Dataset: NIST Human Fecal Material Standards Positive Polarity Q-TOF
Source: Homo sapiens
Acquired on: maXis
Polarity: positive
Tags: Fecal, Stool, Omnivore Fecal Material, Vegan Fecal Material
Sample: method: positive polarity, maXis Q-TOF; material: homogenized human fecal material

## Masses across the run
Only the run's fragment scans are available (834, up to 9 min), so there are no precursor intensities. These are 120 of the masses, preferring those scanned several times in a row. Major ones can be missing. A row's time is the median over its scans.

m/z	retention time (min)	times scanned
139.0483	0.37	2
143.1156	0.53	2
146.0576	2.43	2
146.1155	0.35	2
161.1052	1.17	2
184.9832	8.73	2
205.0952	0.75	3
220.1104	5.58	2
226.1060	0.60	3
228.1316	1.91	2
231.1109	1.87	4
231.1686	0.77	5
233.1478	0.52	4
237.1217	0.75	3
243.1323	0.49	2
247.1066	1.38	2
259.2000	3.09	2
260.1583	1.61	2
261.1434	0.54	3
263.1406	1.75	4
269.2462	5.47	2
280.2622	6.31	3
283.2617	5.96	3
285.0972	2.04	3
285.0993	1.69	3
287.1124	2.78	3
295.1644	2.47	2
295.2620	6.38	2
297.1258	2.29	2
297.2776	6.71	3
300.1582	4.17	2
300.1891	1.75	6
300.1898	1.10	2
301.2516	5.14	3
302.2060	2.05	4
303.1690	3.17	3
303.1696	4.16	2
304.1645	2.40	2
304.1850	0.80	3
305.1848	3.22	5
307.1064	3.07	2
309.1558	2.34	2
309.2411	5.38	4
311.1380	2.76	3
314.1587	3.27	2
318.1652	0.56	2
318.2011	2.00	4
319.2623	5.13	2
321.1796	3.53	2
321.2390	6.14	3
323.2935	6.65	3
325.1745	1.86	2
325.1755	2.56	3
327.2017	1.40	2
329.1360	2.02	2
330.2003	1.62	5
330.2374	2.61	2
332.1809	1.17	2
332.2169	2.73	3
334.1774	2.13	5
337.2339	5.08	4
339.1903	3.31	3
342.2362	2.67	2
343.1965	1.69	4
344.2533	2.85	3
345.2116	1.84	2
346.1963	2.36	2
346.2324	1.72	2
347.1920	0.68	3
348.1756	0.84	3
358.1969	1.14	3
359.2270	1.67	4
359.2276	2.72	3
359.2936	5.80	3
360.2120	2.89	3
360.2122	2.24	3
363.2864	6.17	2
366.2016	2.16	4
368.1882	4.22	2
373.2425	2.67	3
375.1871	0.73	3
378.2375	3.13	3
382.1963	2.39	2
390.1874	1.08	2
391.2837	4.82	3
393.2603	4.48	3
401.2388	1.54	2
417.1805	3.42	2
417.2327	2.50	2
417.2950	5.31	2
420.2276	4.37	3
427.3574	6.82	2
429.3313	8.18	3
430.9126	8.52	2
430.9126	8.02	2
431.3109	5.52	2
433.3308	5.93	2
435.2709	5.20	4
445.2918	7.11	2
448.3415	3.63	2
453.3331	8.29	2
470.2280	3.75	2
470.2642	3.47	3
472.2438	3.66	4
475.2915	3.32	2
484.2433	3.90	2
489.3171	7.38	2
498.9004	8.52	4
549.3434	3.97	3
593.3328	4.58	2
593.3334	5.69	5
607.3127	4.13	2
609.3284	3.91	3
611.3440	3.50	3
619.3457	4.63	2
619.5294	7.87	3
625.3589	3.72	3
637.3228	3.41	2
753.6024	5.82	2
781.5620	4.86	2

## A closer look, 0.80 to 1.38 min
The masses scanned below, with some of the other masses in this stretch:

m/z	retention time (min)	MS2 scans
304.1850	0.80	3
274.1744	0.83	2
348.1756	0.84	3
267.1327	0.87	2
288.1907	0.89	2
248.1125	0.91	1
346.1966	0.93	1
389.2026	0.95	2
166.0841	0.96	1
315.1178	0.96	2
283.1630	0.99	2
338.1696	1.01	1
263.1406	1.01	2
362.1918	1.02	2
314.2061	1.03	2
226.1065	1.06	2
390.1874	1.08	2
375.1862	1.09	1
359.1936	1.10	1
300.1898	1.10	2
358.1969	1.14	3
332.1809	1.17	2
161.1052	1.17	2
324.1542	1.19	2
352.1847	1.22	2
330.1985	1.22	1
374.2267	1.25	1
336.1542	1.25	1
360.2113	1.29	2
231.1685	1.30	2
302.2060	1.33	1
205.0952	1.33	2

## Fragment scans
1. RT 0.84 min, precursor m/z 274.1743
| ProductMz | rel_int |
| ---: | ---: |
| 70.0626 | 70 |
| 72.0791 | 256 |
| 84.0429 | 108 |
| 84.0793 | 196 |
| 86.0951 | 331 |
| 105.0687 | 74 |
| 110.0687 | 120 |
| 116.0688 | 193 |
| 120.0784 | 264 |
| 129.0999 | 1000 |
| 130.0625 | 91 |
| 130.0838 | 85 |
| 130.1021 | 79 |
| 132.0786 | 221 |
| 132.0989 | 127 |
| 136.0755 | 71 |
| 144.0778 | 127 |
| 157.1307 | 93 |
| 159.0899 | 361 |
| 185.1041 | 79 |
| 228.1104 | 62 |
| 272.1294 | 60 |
Ion formula probably C12H24N3O4+. This scan alone may not settle the call. Estimated probability 0.67.
Annotated peaks:
- 185.1041 = C12H13N2+
- 159.0899 = C10H11N2+
- 157.1307 = C8H17N2O+
- 132.0786 = C9H10N+
- 130.0838 = C6H12NO2+
- 130.0625 = C9H8N+
- 129.0999 = C6H13N2O+
- 116.0688 = C5H10NO2+
- 105.0687 = C8H9+
- 86.0951 = C5H12N+
- 84.0793 = C5H10N+
- 84.0429 = C4H6NO+
- 72.0791 = C4H10N+

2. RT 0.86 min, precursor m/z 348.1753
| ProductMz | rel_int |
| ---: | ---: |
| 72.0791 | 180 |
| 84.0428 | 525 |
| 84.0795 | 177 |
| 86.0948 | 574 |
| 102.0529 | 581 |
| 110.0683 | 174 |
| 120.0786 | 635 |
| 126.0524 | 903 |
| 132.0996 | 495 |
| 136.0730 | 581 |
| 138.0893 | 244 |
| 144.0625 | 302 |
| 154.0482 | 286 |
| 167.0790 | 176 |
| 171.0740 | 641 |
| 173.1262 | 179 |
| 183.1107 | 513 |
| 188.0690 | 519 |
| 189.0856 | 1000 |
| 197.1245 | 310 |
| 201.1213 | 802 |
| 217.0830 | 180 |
Ion C14H26N3O7+, likely [M+H]+ of C14H25N3O7; structure open. Estimated probability 0.95.
Candidates for C14H25N3O7 [M+H]+, with the chance of each:
- 0.12 Ser-Glu-Leu, CC(C)CC(NC(=O)C(CCC(=O)O)NC(=O)C(N)CO)C(=O)O
- 0.10 Ser-Glu-Ile, CCC(C)C(NC(=O)C(CCC(=O)O)NC(=O)C(N)CO)C(=O)O
- 0.78 not listed
Annotated peaks:
- 217.0830 = C13H13O3+
- 201.1213 = C9H17N2O3+
- 189.0856 = C7H13N2O4+
- 188.0690 = C11H10NO2+
- 183.1107 = C9H15N2O2+
- 173.1262 = C8H17N2O2+
- 171.0740 = C7H11N2O3+
- 167.0790 = C8H11N2O2+
- 154.0482 = C7H8NO3+
- 138.0893 = C8H12NO+
- 136.0730 = C8H10NO+
- 132.0996 = C6H14NO2+
- 126.0524 = C6H8NO2+
- 102.0529 = C4H8NO2+
- 86.0948 = C5H12N+
- 84.0795 = C5H10N+
- 84.0428 = C4H6NO+
- 72.0791 = C4H10N+

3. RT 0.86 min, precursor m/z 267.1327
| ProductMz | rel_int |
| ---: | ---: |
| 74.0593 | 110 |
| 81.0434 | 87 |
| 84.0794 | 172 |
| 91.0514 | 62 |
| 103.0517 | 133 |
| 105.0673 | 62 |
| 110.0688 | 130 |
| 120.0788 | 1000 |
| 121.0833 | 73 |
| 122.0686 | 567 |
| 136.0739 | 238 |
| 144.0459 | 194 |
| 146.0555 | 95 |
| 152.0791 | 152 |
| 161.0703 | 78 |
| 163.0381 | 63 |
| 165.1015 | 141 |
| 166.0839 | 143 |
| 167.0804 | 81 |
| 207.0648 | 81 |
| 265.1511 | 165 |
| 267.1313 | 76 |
[M+H]+ of C13H18N2O4; a weak lead is H-Thr-Phe-OH, CC(O)C(N)C(=O)NC(Cc1ccccc1)C(=O)O or something close to it. Estimated probability 0.55.
Candidates for C13H18N2O4 [M+H]+, with the chance of each:
- 0.23 H-Thr-Phe-OH, CC(O)C(N)C(=O)NC(Cc1ccccc1)C(=O)O
- 0.77 not listed
Annotated peaks:
- 267.1313 = C13H19N2O4+ precursor
- 167.0804 = C8H11N2O2+
- 166.0839 = C9H12NO2+
- 165.1015 = C9H13N2O+
- 163.0381 = C9H7O3+
- 161.0703 = C9H9N2O+
- 136.0739 = C8H10NO+
- 84.0794 = C5H10N+
- 81.0434 = C4H5N2+
- 74.0593 = C3H8NO+

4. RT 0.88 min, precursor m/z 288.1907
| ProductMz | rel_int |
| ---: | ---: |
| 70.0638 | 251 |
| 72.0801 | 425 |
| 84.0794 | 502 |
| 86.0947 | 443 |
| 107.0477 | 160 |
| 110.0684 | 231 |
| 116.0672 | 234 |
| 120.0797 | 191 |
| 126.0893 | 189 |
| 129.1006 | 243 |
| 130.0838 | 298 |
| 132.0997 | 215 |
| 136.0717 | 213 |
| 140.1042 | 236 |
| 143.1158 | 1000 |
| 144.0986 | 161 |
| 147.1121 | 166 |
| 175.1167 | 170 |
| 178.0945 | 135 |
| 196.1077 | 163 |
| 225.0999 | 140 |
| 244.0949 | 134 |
Ion formula probably C13H26N3O4+. Estimated probability 0.53.
Candidates for C13H25N3O4 [M+H]+, with the chance of each:
- 0.22 Gly-Ile-Val, CCC(C)C(NC(=O)CN)C(=O)NC(C(=O)O)C(C)C
- 0.05 Val-Gly-Ile, CCC(C)C(NC(=O)CNC(=O)C(N)C(C)C)C(=O)O
- 0.05 Gly-Val-Ile, CCC(C)C(NC(=O)C(NC(=O)CN)C(C)C)C(=O)O
- 0.05 Gly-Leu-Val, CC(C)CC(NC(=O)CN)C(=O)NC(C(=O)O)C(C)C
- 0.63 not listed
Annotated peaks:
- 147.1121 = C6H15N2O2+
- 143.1158 = C7H15N2O+
- 140.1042 = C8H14NO+
- 132.0997 = C6H14NO2+
- 130.0838 = C6H12NO2+
- 129.1006 = C6H13N2O+
- 126.0893 = C7H12NO+
- 107.0477 = C7H7O+
- 86.0947 = C5H12N+
- 84.0794 = C5H10N+
- 72.0801 = C4H10N+
- 70.0638 = C4H8N+

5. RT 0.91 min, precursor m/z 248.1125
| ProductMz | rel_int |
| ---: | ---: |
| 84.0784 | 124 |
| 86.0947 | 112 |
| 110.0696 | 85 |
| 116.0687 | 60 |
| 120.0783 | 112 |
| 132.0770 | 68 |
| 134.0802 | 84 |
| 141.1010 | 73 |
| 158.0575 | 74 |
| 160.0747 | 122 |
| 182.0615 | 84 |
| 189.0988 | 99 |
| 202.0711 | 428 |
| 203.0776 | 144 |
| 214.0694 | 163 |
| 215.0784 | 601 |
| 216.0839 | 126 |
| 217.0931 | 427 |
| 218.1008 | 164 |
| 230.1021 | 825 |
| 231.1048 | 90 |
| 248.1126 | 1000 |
Ion formula probably C11H14N5O2+. Estimated probability 0.55.
Candidates for C11H13N5O2 [M+H]+, with the chance of each:
- 0.13 CC(CO)c1cn2c3nc[nH]c3c(=O)n(C)c2n1 (in silico)
- 0.87 not listed
Annotated peaks:
- 230.1021 = C11H12N5O+ (loss of H2O)
- 218.1008 = C10H12N5O+ (loss of CH2O)
- 214.0694 = C10H8N5O+
- 202.0711 = C9H8N5O+ (loss of C2H6O)
- 116.0687 = C5H10NO2+
- 110.0696 = C5H8N3+

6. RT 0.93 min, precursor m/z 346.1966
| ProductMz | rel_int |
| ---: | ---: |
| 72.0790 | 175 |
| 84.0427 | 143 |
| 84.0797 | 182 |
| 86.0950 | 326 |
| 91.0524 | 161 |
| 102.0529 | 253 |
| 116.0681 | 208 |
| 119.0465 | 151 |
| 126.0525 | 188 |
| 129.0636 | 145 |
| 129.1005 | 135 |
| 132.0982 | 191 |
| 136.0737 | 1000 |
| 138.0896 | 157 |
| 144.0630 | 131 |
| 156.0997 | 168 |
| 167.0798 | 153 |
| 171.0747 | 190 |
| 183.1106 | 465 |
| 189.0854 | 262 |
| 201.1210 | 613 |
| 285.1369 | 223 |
[M+H]+ of C15H27N3O6; a weak lead is Glu-Val-Val, CC(C)C(NC(=O)C(NC(=O)C(N)CCC(=O)O)C(C)C)C(=O)O or something close to it. Estimated probability 0.50.
Candidates for C15H27N3O6 [M+H]+, with the chance of each:
- 0.41 Glu-Val-Val, CC(C)C(NC(=O)C(NC(=O)C(N)CCC(=O)O)C(C)C)C(=O)O
- 0.05 Val-Glu-Val, CC(C)C(N)C(=O)NC(CCC(=O)O)C(=O)NC(C(=O)O)C(C)C
- 0.54 not listed
Annotated peaks:
- 201.1210 = C9H17N2O3+
- 189.0854 = C7H13N2O4+
- 183.1106 = C9H15N2O2+
- 171.0747 = C7H11N2O3+
- 167.0798 = C8H11N2O2+
- 156.0997 = C8H14NO2+
- 144.0630 = C6H10NO3+
- 138.0896 = C8H12NO+
- 136.0737 = C8H10NO+
- 129.1005 = C6H13N2O+
- 129.0636 = C5H9N2O2+
- 126.0525 = C6H8NO2+
- 116.0681 = C5H10NO2+
- 102.0529 = C4H8NO2+
- 91.0524 = C7H7+
- 86.0950 = C5H12N+
- 84.0797 = C5H10N+
- 84.0427 = C4H6NO+
- 72.0790 = C4H10N+

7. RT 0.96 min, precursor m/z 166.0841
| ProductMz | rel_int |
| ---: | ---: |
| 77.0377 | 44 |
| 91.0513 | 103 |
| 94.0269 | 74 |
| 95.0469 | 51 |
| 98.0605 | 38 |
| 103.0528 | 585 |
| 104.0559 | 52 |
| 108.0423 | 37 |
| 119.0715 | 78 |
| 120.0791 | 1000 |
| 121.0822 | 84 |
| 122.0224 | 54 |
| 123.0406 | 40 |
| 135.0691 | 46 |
[M+H]+ of C9H11NO2; best candidate, uncertain: Phenylalanine, NC(Cc1ccccc1)C(=O)O. Estimated probability 0.69.
Candidates for C9H11NO2 [M+H]+, with the chance of each:
- 0.69 Phenylalanine, NC(Cc1ccccc1)C(=O)O
- 0.31 not listed
Annotated peaks:
- 122.0224 = C6H4NO2+ (loss of C3H8)
- 103.0528 = C8H7+ (loss of CH5NO2)
- 95.0469 = C6H7O+ (loss of C3H5NO)
- 94.0269 = C5H4NO+ (loss of C4H8O)
- 77.0377 = C6H5+ (loss of C3H7NO2)

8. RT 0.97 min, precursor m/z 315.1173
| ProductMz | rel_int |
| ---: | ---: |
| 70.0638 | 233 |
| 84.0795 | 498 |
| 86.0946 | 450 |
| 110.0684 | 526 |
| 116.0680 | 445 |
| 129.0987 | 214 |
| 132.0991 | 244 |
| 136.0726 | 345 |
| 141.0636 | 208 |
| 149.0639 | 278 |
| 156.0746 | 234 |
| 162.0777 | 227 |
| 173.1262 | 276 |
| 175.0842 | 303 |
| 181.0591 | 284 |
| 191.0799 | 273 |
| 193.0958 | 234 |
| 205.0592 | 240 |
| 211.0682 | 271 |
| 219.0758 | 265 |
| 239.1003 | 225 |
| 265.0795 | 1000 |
Ion formula probably C13H19N2O7+. Estimated probability 0.69.
Candidates for C13H18N2O7 [M+H]+, with the chance of each:
- 0.08 COC1=C(NC(CO)C(=O)O)CC(CO)=CC1=NCC(=O)O
- 0.03 COC(=O)NN1C(C)=C(C(=O)OC)C2(CCOC2=O)C1(C)O
- 0.89 not listed
Annotated peaks:
- 265.0795 = C12H13N2O5+
- 239.1003 = C11H15N2O4+ (loss of C2H4O3)
- 211.0682 = C9H11N2O4+
- 205.0592 = C10H9N2O3+
- 193.0958 = C10H13N2O2+
- 191.0799 = C10H11N2O2+
- 181.0591 = C8H9N2O3+
- 175.0842 = C10H11N2O+
- 141.0636 = C6H9N2O2+
- 86.0946 = C5H12N+
- 84.0795 = C5H10N+
- 70.0638 = C4H8N+

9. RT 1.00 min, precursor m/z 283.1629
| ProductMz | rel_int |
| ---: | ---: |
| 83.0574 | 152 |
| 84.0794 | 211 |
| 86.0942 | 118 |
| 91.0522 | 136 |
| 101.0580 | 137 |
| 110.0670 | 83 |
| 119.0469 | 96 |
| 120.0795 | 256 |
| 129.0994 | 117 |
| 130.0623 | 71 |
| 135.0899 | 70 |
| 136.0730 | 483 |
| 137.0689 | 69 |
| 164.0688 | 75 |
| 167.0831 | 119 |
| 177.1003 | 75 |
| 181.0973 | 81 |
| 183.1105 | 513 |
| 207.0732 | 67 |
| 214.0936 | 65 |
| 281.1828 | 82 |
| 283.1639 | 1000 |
Ion formula probably C14H23N2O4+. Estimated probability 0.71.
Annotated peaks:
- 283.1639 = C14H23N2O4+ precursor
- 183.1105 = C9H15N2O2+
- 177.1003 = C10H13N2O+
- 167.0831 = C13H11+
- 164.0688 = C9H10NO2+
- 137.0689 = C7H9N2O+
- 136.0730 = C8H10NO+
- 135.0899 = C8H11N2+
- 119.0469 = C8H7O+
- 101.0580 = C5H9O2+
- 91.0522 = C7H7+
- 86.0942 = C5H12N+
- 84.0794 = C5H10N+

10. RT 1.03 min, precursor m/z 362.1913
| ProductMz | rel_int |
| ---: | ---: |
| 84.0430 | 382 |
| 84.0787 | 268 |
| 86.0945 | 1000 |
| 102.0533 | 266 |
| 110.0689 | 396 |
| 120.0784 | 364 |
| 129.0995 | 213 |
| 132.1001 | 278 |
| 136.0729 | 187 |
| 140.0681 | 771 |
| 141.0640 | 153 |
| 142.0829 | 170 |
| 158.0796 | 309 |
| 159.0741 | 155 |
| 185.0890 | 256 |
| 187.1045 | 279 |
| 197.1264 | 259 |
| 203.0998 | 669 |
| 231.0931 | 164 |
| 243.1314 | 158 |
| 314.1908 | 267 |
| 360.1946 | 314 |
Ion C15H28N3O7+, likely [M+H]+ of C15H27N3O7; structure open. Estimated probability 0.73.
Annotated peaks:
- 243.1314 = C11H19N2O4+
- 231.0931 = C9H15N2O5+
- 203.0998 = C8H15N2O4+
- 197.1264 = C10H17N2O2+
- 187.1045 = C8H15N2O3+
- 185.0890 = C8H13N2O3+
- 159.0741 = C6H11N2O3+
- 158.0796 = C7H12NO3+
- 141.0640 = C6H9N2O2+
- 140.0681 = C7H10NO2+
- 136.0729 = C8H10NO+
- 132.1001 = C6H14NO2+
- 129.0995 = C6H13N2O+
- 110.0689 = C5H8N3+
- 102.0533 = C4H8NO2+
- 86.0945 = C5H12N+
- 84.0787 = C5H10N+
- 84.0430 = C4H6NO+

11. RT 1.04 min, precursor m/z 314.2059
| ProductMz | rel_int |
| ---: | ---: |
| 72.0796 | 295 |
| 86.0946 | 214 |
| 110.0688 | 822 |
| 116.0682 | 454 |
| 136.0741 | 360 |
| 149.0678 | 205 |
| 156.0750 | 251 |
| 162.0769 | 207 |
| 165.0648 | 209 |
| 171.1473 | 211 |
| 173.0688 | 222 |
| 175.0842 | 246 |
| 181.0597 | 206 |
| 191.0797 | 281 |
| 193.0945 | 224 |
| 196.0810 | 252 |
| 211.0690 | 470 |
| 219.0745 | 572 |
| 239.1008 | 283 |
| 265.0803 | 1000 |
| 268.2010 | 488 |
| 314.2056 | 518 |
Ion C15H28N3O4+, likely [M+H]+ of C15H27N3O4; structure open. This scan alone may not settle the call. Estimated probability 0.76.
Annotated peaks:
- 314.2056 = C15H28N3O4+ precursor
- 268.2010 = C14H26N3O2+ (loss of CH2O2)
- 171.1473 = C9H19N2O+
- 165.0648 = C8H9N2O2+
- 156.0750 = C6H10N3O2+
- 136.0741 = C8H10NO+
- 116.0682 = C5H10NO2+
- 110.0688 = C5H8N3+
- 86.0946 = C5H12N+
- 72.0796 = C4H10N+

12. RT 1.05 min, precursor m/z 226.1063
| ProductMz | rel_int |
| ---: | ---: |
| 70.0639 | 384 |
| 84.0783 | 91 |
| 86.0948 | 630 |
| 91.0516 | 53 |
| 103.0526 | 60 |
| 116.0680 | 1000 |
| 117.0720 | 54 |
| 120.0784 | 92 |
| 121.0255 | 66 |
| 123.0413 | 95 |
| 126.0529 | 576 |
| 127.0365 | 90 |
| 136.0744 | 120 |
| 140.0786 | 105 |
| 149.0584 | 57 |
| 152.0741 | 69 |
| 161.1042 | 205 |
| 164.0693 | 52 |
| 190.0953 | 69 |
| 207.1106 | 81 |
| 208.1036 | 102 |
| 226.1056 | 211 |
Ion formula probably C11H16NO4+. Estimated probability 0.70.
Annotated peaks:
- 226.1056 = C11H16NO4+ precursor
- 164.0693 = C9H10NO2+ (loss of C2H6O2)
- 149.0584 = C9H9O2+ (loss of C2H7NO2)
- 136.0744 = C8H10NO+ (loss of C3H6O3)
- 127.0365 = C6H7O3+ (loss of C5H9NO)
- 126.0529 = C6H8NO2+
- 116.0680 = C5H10NO2+
- 103.0526 = C8H7+
- 86.0948 = C5H12N+
- 70.0639 = C4H8N+

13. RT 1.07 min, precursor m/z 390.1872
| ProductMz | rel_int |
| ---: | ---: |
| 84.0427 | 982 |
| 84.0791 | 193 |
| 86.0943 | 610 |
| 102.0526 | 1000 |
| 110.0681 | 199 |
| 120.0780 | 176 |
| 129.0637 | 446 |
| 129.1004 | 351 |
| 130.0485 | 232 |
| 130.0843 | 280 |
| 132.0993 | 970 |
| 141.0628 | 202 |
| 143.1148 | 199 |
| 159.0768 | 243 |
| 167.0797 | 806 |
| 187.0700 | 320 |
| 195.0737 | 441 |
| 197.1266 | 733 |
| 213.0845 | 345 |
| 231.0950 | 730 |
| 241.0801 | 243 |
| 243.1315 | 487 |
[M+H]+ of C16H27N3O8; a weak lead is Glu-Glu-Ile, CCC(C)C(NC(=O)C(CCC(=O)O)NC(=O)C(N)CCC(=O)O)C(=O)O or something close to it. Estimated probability 0.51.
Annotated peaks:
- 243.1315 = C11H19N2O4+
- 241.0801 = C10H13N2O5+
- 231.0950 = C9H15N2O5+
- 213.0845 = C9H13N2O4+
- 197.1266 = C10H17N2O2+
- 195.0737 = C9H11N2O3+
- 187.0700 = C7H11N2O4+
- 167.0797 = C8H11N2O2+
- 132.0993 = C6H14NO2+
- 130.0843 = C6H12NO2+
- 130.0485 = C5H8NO3+
- 129.1004 = C6H13N2O+
- 129.0637 = C5H9N2O2+
- 102.0526 = C4H8NO2+
- 86.0943 = C5H12N+
- 84.0791 = C5H10N+
- 84.0427 = C4H6NO+

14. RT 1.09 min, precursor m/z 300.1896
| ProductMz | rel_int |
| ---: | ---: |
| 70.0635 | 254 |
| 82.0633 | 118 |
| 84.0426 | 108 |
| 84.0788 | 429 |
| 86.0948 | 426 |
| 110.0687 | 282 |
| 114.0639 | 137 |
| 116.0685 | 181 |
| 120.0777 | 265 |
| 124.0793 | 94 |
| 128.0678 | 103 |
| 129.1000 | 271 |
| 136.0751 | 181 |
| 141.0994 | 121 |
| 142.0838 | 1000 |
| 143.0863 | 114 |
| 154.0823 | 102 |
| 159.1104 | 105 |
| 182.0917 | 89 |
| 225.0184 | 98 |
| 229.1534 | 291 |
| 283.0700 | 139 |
Low-mass fragments fit 136.0751 C8H10NO+, 116.0685 C5H10NO2+, 114.0639 C4H8N3O+, 86.0948 C5H12N+, 84.0788 C5H10N+, 70.0635 C4H8N+. Commonly read as 136.0751 (tyrosine immonium), 86.0948 (leucine or isoleucine immonium), 84.0788 (lysine or pipecolate immonium), though other structures fit. Tentative formulas, best first: C14H26N3O4+, score 0.09. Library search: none.

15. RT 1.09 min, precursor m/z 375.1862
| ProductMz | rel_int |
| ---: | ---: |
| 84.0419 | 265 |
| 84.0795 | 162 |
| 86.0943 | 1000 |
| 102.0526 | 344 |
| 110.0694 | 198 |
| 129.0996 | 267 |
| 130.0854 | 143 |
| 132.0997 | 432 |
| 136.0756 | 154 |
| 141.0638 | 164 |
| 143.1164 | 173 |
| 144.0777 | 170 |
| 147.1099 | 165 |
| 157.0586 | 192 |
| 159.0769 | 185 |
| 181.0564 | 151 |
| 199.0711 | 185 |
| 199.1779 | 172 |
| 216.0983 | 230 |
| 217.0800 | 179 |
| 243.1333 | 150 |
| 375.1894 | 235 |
Ion formula probably C15H27N4O7+. This scan alone may not settle the call. Estimated probability 0.72.
Annotated peaks:
- 217.0800 = C8H13N2O5+
- 216.0983 = C13H14NO2+
- 199.1779 = C11H23N2O+
- 157.0586 = C6H9N2O3+
- 147.1099 = C6H15N2O2+
- 143.1164 = C7H15N2O+
- 141.0638 = C6H9N2O2+
- 132.0997 = C6H14NO2+
- 130.0854 = C6H12NO2+
- 129.0996 = C6H13N2O+
- 110.0694 = C5H8N3+
- 86.0943 = C5H12N+
- 84.0795 = C5H10N+

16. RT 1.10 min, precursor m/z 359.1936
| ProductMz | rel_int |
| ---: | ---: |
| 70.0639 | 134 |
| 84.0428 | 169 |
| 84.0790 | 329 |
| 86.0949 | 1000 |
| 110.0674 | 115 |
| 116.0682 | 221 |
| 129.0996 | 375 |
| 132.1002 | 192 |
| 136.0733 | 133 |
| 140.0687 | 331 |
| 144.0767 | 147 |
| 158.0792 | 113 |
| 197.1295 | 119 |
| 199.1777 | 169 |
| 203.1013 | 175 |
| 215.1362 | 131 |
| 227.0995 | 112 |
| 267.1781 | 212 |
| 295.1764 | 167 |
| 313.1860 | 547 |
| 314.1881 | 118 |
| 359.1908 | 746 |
Precursor loses CH2O2 to 313.1860, CH2O2 + H2O to 295.1764. Tentative formulas, best first: C20H27N2O4+, score 0.68. Top candidate: [M+H]+ of C20H26N2O4. Under C20H27N2O4+: fragment formulas: 313.1860 C19H25N2O2+, 295.1764 C19H23N2O+, 227.0995 C10H15N2O4+, 215.1362 C10H19N2O3+, 203.1013 C8H15N2O4+, 197.1295 C15H17+, 158.0792 C7H12NO3+, 140.0687 C7H10NO2+, 136.0733 C8H10NO+, 132.1002 C6H14NO2+, 129.0996 C6H13N2O+, 116.0682 C5H10NO2+, 86.0949 C5H12N+, 84.0790 C5H10N+, 84.0428 C4H6NO+, 70.0639 C4H8N+. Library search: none.

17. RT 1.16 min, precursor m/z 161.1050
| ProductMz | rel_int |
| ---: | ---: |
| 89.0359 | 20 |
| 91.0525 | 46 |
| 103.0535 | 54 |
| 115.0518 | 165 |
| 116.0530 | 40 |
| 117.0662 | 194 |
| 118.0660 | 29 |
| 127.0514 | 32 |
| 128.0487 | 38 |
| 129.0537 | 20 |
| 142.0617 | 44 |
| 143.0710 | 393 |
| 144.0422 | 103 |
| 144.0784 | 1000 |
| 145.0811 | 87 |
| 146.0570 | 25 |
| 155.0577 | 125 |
Precursor loses NH3 to 144.0784. Low-mass fragments fit 103.0535 C8H7+. No confident formula. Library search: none.

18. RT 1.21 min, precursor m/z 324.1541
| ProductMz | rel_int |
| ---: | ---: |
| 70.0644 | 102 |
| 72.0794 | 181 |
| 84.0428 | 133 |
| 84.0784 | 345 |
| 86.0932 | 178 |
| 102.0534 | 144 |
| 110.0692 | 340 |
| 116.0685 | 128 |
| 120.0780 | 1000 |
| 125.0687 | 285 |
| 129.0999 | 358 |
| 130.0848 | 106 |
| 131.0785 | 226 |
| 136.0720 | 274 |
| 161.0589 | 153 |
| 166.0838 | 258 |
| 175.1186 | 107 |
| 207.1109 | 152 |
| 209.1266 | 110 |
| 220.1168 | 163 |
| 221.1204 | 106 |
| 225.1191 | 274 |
[M+H]+ of C15H21N3O5; a weak lead is Ser-Ala-Phe, CC(NC(=O)C(N)CO)C(=O)NC(Cc1ccccc1)C(=O)O or something close to it. Estimated probability 0.52.
Candidates for C15H21N3O5 [M+H]+, with the chance of each:
- 0.11 Ser-Ala-Phe, CC(NC(=O)C(N)CO)C(=O)NC(Cc1ccccc1)C(=O)O
- 0.06 Ala-Ser-Phe, CC(N)C(=O)NC(CO)C(=O)NC(Cc1ccccc1)C(=O)O
- 0.83 not listed
Annotated peaks:
- 225.1191 = C11H17N2O3+ (loss of C4H5NO2)
- 220.1168 = C9H18NO5+
- 209.1266 = C11H17N2O2+
- 207.1109 = C11H15N2O2+
- 166.0838 = C9H12NO2+
- 161.0589 = C10H9O2+
- 130.0848 = C6H12NO2+
- 129.0999 = C6H13N2O+
- 125.0687 = C6H9N2O+
- 116.0685 = C5H10NO2+
- 110.0692 = C5H8N3+
- 102.0534 = C4H8NO2+
- 84.0428 = C4H6NO+
- 72.0794 = C4H10N+
- 70.0644 = C4H8N+

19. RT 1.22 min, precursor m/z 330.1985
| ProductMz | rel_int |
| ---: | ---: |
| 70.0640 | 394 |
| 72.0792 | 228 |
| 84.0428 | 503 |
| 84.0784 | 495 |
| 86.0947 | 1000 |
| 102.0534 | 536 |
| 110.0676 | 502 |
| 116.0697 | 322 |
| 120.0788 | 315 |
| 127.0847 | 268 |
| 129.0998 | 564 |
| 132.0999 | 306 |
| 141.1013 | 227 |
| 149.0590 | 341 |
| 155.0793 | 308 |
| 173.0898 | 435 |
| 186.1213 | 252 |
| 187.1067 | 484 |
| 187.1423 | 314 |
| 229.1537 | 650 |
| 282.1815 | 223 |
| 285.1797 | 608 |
Ion formula probably C15H28N3O5+. This scan alone may not settle the call. Estimated probability 0.52.
Annotated peaks:
- 285.1797 = C14H25N2O4+ (loss of CH3NO)
- 229.1537 = C11H21N2O3+
- 187.1423 = C9H19N2O2+
- 187.1067 = C8H15N2O3+
- 186.1213 = C8H16N3O2+
- 173.0898 = C7H13N2O3+
- 155.0793 = C7H11N2O2+
- 149.0590 = C9H9O2+
- 141.1013 = C7H13N2O+
- 132.0999 = C6H14NO2+
- 129.0998 = C6H13N2O+
- 127.0847 = C6H11N2O+
- 116.0697 = C5H10NO2+
- 102.0534 = C4H8NO2+
- 86.0947 = C5H12N+
- 84.0428 = C4H6NO+
- 72.0792 = C4H10N+
- 70.0640 = C4H8N+

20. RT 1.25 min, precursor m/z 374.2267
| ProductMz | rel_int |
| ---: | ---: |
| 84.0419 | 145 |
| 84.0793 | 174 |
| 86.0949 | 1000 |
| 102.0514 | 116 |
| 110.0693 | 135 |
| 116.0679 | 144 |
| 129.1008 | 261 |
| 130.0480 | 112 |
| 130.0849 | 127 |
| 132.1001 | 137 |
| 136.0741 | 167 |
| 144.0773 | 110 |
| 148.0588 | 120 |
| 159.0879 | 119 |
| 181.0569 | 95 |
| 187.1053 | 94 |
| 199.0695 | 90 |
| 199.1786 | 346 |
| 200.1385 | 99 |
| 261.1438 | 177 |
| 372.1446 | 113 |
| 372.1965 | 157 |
Ion formula probably C17H32N3O6+. Estimated probability 0.58.
Candidates for C17H31N3O6 [M+H]+, with the chance of each:
- 0.19 Ile-Ile-Glu, CCC(C)C(N)C(=O)NC(C(=O)NC(CCC(=O)O)C(=O)O)C(C)CC
- 0.11 Leu-Leu-Glu, CC(C)CC(N)C(=O)NC(CC(C)C)C(=O)NC(CCC(=O)O)C(=O)O
- 0.06 Ile-Glu-Ile, CCC(C)C(N)C(=O)NC(CCC(=O)O)C(=O)NC(C(=O)O)C(C)CC
- 0.05 Leu-Ile-Glu, CCC(C)C(NC(=O)C(N)CC(C)C)C(=O)NC(CCC(=O)O)C(=O)O
- 0.03 Ile-Leu-Glu, CCC(C)C(N)C(=O)NC(CC(C)C)C(=O)NC(CCC(=O)O)C(=O)O
- 0.56 not listed
Annotated peaks:
- 199.1786 = C11H23N2O+
- 199.0695 = C8H11N2O4+
- 187.1053 = C8H15N2O3+
- 148.0588 = C5H10NO4+
- 136.0741 = C8H10NO+
- 132.1001 = C6H14NO2+
- 130.0849 = C6H12NO2+
- 130.0480 = C5H8NO3+
- 129.1008 = C6H13N2O+
- 110.0693 = C5H8N3+
- 86.0949 = C5H12N+
- 84.0793 = C5H10N+

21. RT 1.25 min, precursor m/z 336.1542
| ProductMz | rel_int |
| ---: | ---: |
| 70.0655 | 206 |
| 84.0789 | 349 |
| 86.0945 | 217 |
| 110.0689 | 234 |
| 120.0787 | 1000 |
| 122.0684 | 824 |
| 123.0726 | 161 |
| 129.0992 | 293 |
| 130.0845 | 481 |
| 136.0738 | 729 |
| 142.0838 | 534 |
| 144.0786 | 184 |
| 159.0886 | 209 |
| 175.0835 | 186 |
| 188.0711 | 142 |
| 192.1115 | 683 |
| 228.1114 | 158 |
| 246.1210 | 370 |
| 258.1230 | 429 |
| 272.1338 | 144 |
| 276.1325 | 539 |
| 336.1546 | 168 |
Ion C16H22N3O5+, likely [M+H]+ of C16H21N3O5; structure open. This scan alone may not settle the call. Estimated probability 0.80.
Annotated peaks:
- 336.1546 = C16H22N3O5+ precursor
- 246.1210 = C13H16N3O2+ (loss of C3H6O3)
- 228.1114 = C13H14N3O+
- 192.1115 = C10H14N3O+
- 175.0835 = C10H11N2O+
- 159.0886 = C10H11N2+
- 144.0786 = C10H10N+
- 142.0838 = C7H12NO2+
- 136.0738 = C8H10NO+
- 130.0845 = C6H12NO2+
- 110.0689 = C5H8N3+
- 86.0945 = C5H12N+
- 84.0789 = C5H10N+
- 70.0655 = C4H8N+

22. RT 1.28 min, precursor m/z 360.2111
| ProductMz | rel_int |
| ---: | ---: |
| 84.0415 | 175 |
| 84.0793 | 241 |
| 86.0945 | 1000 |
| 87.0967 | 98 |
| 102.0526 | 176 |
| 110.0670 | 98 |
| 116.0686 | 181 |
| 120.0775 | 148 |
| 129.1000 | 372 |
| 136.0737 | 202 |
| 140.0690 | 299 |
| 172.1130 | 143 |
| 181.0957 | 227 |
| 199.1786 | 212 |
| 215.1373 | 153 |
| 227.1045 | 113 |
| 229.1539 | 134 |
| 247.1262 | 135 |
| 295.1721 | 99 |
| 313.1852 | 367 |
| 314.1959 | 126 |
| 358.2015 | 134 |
Ion formula probably C16H30N3O6+. Estimated probability 0.74.
Annotated peaks:
- 247.1262 = C10H19N2O5+
- 229.1539 = C11H21N2O3+
- 227.1045 = C15H15O2+
- 215.1373 = C10H19N2O3+
- 199.1786 = C11H23N2O+
- 181.0957 = C9H13N2O2+
- 140.0690 = C7H10NO2+
- 136.0737 = C8H10NO+
- 129.1000 = C6H13N2O+
- 116.0686 = C5H10NO2+
- 102.0526 = C4H8NO2+
- 86.0945 = C5H12N+
- 84.0793 = C5H10N+

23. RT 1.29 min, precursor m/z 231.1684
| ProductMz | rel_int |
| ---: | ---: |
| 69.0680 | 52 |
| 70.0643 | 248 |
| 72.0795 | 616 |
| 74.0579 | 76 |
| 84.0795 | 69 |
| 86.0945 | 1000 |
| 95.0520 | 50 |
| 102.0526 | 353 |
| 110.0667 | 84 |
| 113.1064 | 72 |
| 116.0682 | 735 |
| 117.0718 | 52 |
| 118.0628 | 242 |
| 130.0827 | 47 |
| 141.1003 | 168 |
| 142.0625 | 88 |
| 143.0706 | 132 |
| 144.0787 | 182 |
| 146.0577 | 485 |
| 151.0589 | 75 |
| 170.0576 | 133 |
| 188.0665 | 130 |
Ion C11H23N2O3+, likely [M+H]+ of C11H22N2O3; structure open. Estimated probability 0.77.
Annotated peaks:
- 141.1003 = C7H13N2O+ (loss of C4H10O2)
- 118.0628 = C8H8N+
- 116.0682 = C5H10NO2+
- 113.1064 = C6H13N2+
- 102.0526 = C4H8NO2+
- 86.0945 = C5H12N+
- 84.0795 = C5H10N+
- 72.0795 = C4H10N+
- 70.0643 = C4H8N+
- 69.0680 = C5H9+

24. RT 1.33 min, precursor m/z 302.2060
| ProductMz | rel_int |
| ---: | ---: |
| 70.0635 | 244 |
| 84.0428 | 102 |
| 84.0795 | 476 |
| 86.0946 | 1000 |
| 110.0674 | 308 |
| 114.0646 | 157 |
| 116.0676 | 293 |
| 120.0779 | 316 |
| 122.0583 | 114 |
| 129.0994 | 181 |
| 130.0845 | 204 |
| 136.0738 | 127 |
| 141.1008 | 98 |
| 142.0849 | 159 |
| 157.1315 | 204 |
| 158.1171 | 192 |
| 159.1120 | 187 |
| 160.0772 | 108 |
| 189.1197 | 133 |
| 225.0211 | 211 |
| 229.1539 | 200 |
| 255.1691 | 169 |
Low-mass fragments fit 158.1171 C8H16NO2+, 86.0946 C5H12N+, 84.0795 C5H10N+, 70.0635 C4H8N+. Commonly read as 84.0795 (lysine or pipecolate immonium), 70.0635 (proline immonium), though other structures fit. Tentative formulas, best first: C14H28N3O4+, score 0.23. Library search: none.

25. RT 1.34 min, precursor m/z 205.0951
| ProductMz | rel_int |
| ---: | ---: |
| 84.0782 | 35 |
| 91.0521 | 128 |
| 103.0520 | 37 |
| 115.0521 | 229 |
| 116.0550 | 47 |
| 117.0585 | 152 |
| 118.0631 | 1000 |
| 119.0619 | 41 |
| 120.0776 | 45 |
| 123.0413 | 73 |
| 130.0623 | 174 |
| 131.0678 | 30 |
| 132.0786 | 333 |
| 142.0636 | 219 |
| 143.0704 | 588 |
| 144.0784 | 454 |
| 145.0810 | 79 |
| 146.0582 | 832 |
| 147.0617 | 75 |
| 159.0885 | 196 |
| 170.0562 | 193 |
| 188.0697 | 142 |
Likely Tryptophan, NC(Cc1c[nH]c2ccccc12)C(=O)O (C11H12N2O2, [M+H]+). Estimated probability 0.72. Class: Indoles and derivatives.
Candidates for C11H12N2O2 [M+H]+, with the chance of each:
- 0.72 Tryptophan, NC(Cc1c[nH]c2ccccc12)C(=O)O
- 0.28 not listed
Annotated peaks:
- 188.0697 = C11H10NO2+ (loss of NH3)
- 146.0582 = C9H8NO+ (loss of C2H5NO)
- 144.0784 = C10H10N+ (loss of CH3NO2)
- 142.0636 = C10H8N+ (loss of CH5NO2)
- 132.0786 = C9H10N+ (loss of C2H3NO2)
- 118.0631 = C8H8N+ (loss of C3H5NO2)
- 115.0521 = C9H7+ (loss of C2H6N2O2)
- 91.0521 = C7H7+

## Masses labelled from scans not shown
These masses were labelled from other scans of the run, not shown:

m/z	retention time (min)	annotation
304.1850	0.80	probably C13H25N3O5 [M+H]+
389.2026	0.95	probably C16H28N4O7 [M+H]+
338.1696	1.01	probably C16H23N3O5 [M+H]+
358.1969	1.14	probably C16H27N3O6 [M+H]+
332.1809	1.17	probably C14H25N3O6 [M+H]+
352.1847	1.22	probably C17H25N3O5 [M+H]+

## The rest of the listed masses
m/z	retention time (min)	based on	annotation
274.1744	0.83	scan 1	tentatively C12H24N3O4+
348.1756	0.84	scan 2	probably C14H25N3O7 [M+H]+
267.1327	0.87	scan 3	tentatively H-Thr-Phe-OH or an isomer, C13H18N2O4 [M+H]+
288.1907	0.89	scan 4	tentatively C13H26N3O4+
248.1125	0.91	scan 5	tentatively C11H14N5O2+
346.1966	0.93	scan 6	tentatively Glu-Val-Val or an isomer, C15H27N3O6 [M+H]+
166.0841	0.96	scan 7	tentatively Phenylalanine, C9H11NO2 [M+H]+
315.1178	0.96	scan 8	tentatively C13H19N2O7+
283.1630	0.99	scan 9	tentatively C14H23N2O4+
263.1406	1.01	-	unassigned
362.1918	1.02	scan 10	probably C15H27N3O7 [M+H]+
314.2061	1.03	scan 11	probably C15H27N3O4 [M+H]+
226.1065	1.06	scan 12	tentatively C11H16NO4+
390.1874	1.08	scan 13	tentatively Glu-Glu-Ile or an isomer, C16H27N3O8 [M+H]+
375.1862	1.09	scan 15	tentatively C15H27N4O7+
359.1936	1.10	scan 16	unassigned
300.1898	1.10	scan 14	unassigned
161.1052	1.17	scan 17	unassigned
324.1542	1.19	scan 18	tentatively Ser-Ala-Phe or an isomer, C15H21N3O5 [M+H]+
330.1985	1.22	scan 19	tentatively C15H28N3O5+
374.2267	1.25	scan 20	tentatively C17H32N3O6+
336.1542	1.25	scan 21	probably C16H21N3O5 [M+H]+
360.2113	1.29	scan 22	tentatively C16H30N3O6+
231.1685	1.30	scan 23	probably C11H22N2O3 [M+H]+
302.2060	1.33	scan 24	unassigned
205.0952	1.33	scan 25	likely Tryptophan, C11H12N2O2 [M+H]+